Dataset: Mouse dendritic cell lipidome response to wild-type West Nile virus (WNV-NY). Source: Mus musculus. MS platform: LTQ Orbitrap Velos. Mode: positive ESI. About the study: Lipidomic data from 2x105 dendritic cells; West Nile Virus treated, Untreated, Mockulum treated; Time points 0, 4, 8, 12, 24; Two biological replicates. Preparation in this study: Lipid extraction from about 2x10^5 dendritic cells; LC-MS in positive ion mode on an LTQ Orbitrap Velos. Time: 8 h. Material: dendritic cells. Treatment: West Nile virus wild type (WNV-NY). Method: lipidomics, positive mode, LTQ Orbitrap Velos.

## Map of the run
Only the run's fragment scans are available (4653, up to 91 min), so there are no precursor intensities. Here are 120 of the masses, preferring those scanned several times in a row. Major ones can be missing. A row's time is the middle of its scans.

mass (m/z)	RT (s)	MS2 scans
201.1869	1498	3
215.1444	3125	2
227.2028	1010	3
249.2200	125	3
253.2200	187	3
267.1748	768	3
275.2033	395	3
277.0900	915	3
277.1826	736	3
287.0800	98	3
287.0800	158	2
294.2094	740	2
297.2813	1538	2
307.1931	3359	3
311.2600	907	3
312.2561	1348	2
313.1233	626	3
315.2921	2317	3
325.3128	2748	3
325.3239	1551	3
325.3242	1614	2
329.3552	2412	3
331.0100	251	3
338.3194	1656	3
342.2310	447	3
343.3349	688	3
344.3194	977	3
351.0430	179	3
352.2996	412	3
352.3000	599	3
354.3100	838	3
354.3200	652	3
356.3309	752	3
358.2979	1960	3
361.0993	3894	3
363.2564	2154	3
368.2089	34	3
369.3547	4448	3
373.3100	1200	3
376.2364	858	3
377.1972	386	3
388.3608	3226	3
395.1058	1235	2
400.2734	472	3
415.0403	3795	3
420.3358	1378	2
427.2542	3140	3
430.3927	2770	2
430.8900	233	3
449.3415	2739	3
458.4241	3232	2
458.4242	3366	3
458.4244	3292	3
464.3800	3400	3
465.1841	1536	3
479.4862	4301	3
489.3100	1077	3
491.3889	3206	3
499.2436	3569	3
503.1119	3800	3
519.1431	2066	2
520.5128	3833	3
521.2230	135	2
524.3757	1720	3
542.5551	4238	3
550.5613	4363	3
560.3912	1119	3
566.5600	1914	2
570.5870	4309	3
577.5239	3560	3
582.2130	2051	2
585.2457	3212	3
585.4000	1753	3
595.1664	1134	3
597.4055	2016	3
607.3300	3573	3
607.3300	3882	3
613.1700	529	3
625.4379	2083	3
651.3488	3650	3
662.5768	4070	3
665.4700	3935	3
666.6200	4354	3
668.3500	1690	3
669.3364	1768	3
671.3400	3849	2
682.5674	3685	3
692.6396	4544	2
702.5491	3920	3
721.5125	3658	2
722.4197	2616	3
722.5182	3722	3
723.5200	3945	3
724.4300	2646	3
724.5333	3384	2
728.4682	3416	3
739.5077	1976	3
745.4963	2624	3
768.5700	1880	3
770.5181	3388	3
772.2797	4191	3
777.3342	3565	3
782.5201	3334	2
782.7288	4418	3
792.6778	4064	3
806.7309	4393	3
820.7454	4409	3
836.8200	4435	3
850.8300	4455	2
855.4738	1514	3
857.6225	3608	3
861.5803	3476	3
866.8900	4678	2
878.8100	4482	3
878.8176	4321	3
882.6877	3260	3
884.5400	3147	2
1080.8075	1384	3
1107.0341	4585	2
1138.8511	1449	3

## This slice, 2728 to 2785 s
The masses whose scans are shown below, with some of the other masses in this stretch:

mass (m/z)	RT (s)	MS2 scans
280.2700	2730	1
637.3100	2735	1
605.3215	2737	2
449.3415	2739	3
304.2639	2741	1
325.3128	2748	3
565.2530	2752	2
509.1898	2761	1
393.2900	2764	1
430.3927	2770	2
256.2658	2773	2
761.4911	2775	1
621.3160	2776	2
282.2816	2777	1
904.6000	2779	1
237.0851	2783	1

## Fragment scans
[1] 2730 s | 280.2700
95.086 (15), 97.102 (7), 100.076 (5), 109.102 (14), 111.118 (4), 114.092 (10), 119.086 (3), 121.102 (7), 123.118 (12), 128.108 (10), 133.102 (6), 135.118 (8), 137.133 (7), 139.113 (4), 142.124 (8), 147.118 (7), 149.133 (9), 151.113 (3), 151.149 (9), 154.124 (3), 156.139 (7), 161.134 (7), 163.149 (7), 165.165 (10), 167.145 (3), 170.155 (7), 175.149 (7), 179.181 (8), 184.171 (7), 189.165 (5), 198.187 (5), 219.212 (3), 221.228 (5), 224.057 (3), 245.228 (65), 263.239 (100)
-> No annotation.

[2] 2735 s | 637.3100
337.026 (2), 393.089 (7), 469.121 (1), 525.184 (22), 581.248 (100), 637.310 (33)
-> Neutral losses: C4H8 to 581.248. Ranked ion formulas (unconfirmed): C33H49O10S+, score 0.56. The first would be C33H48O10S as [M+H]+. Under C33H49O10S+: fragment formulas: 581.248 C29H41O10S+, 525.184 C25H33O10S+, 393.089 C15H21O10S+.

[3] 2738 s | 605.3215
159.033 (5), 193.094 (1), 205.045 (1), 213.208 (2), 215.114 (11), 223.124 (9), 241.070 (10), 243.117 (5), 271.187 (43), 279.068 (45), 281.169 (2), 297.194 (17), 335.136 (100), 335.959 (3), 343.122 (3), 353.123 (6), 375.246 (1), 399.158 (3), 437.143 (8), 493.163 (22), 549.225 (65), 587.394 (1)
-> Composition C33H51O6P2+; not identified further. A better scan would help confirm this. Some main peaks are unassigned, so the spectrum may be mixed.

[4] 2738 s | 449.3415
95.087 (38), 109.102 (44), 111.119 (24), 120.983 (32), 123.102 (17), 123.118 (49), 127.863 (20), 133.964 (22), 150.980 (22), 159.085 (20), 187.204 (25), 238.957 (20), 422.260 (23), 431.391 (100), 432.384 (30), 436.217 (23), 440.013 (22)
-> Fragments with one fitting formula: 123.118 C9H15+, 109.102 C8H13+, 95.087 C7H11+.

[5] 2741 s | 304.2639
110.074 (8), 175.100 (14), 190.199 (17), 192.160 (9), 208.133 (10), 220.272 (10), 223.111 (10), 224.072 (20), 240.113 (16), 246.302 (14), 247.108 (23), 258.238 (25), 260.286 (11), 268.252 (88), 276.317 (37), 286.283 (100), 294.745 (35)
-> Ion formula probably C18H35NNaO+. Another ion of the same compound would help confirm this.

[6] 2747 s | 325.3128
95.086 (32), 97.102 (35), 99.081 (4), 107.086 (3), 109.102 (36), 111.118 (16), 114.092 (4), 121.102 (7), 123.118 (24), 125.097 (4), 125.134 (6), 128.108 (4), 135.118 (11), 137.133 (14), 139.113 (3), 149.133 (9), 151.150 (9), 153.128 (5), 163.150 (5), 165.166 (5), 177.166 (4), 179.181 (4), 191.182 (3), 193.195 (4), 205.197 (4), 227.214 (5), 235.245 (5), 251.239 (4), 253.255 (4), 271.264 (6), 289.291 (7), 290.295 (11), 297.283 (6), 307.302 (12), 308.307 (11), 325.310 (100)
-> Neutral losses: H2O to 307.302, 2 H2O to 289.291. Fragments with one fitting formula: 123.118 C9H15+, 111.118 C8H15+, 109.102 C8H13+, 97.102 C7H13+, 95.086 C7H11+.

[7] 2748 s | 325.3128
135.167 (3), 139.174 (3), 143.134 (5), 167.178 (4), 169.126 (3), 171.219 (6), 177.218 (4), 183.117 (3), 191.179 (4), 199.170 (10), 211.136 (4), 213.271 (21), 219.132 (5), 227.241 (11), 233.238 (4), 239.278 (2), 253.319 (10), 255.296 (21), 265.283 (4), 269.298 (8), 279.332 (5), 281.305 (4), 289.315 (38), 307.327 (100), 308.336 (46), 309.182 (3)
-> Composition C21H41O2+; not identified further. A better scan would help confirm this. Some main peaks are unassigned, so the spectrum may be mixed.

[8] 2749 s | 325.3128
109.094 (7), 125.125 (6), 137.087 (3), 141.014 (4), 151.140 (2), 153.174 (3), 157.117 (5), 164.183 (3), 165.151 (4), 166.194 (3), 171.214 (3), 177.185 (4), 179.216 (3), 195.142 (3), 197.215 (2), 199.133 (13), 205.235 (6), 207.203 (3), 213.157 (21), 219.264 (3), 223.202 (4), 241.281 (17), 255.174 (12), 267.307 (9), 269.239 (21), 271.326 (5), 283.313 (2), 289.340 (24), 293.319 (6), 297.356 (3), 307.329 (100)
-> Composition C21H41O2+; not identified further. A better scan would help confirm this. Some main peaks are unassigned, so the spectrum may be mixed.

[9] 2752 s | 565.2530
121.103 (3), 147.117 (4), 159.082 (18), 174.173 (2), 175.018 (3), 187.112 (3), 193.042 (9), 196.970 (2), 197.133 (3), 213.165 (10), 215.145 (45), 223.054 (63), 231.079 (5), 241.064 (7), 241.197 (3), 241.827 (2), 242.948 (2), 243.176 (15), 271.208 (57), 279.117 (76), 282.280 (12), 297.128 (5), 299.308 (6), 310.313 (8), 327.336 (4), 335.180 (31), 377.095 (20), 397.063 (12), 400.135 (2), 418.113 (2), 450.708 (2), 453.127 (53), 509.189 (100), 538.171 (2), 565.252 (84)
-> Neutral losses: C4H8 to 509.189. Fragments: 509.189 C25H35O7P2+, 453.127 C21H27O7P2+, 279.117 C15H20O3P+, 271.208 C19H27O+, 223.054 C11H12O3P+, 215.145 C15H19O+. Ion formula probably C29H43O7P2+.

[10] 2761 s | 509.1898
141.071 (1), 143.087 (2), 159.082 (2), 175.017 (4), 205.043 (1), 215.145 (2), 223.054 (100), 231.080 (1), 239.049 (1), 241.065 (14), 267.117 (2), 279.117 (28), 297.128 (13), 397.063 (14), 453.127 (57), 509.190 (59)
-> Likely metal adduct ion.

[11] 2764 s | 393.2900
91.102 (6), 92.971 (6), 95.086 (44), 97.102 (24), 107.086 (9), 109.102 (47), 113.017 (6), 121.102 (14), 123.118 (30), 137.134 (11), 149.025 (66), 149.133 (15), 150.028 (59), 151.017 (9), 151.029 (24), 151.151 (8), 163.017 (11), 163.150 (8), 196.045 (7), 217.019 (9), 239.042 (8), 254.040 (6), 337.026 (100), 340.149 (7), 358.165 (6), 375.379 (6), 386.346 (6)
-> Fragments with one fitting formula: 149.133 C11H17+, 123.118 C9H15+, 109.102 C8H13+, 97.102 C7H13+, 95.086 C7H11+.

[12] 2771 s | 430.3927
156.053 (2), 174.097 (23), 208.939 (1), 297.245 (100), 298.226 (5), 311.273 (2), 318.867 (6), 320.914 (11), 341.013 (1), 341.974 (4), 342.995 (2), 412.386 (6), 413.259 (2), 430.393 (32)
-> Composition C25H52NO4+; not identified further. A better scan would help confirm this. Some main peaks are unassigned, so the spectrum may be mixed.

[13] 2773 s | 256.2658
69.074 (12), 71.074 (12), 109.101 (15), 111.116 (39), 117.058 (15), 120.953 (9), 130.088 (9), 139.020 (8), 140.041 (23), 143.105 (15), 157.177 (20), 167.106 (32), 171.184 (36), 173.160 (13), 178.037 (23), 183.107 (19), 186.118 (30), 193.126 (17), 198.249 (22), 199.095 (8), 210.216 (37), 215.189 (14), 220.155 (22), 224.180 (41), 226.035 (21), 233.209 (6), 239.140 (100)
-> Ion formula probably C16H34NO+.

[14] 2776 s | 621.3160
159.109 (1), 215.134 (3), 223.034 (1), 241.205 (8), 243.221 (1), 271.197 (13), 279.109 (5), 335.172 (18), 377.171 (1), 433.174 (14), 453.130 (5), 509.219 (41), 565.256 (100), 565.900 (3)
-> Composition C33H51O7P2+; not identified further. A better scan would help confirm this.

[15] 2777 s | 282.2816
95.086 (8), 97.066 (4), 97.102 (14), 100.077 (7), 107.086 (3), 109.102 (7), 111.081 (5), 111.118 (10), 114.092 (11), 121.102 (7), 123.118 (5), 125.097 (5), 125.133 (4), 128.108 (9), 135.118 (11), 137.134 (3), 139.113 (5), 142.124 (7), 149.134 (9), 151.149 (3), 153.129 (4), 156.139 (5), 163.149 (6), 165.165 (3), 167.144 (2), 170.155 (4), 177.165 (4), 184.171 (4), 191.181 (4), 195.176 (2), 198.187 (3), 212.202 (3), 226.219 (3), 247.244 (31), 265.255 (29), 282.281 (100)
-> Neutral losses: NH3 to 265.255, H2O + NH3 to 247.244, C4H8 to 226.219. Tentatively the lipid FA 18:1 amide (C18H35NO, [M+H]+).

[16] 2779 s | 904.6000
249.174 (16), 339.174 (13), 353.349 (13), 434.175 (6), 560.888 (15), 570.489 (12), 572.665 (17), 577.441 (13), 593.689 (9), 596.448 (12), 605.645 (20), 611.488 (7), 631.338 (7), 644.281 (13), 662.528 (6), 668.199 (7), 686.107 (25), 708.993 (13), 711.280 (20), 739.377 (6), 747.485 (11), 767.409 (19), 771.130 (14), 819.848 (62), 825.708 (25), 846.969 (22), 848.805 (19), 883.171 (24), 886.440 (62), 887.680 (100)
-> Ion formula probably C47H87NO13P+. Some main peaks are unassigned, so the spectrum may be mixed.

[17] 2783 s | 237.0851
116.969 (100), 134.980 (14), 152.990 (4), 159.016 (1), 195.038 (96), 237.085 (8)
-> Reads as calcium adduct ion (CaC8H21O3S+).

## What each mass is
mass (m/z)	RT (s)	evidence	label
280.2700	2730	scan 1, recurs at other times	unknown (perhaps background, or a peak's tail)
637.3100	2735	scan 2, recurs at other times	unknown (perhaps background, or a peak's tail)
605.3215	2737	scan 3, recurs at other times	probably C33H51O6P2+ (the spectrum may be mixed) (perhaps background, or a peak's tail)
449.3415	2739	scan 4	unknown
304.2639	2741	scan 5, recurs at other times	tentatively C18H35NNaO+ (perhaps background, or a peak's tail)
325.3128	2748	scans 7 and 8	probably C21H41O2+ (the spectrum may be mixed)
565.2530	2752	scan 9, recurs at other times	tentatively C29H43O7P2+ (perhaps background, or a peak's tail)
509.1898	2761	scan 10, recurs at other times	probably a metal adduct ion (perhaps background, or a peak's tail)
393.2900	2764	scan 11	unknown
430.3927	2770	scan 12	probably C25H52NO4+ (the spectrum may be mixed)
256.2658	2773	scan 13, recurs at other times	tentatively C16H34NO+ (perhaps background, or a peak's tail)
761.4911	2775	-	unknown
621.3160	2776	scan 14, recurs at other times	probably C33H51O7P2+ (perhaps background, or a peak's tail)
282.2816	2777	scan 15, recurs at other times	tentatively FA 18:1 amide, C18H35NO [M+H]+, usually a lab contaminant (perhaps background, or a peak's tail)
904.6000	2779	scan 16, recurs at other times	tentatively C47H87NO13P+ (the spectrum may be mixed) (perhaps background, or a peak's tail)
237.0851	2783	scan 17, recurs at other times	probably a calcium adduct ion (perhaps background, or a peak's tail)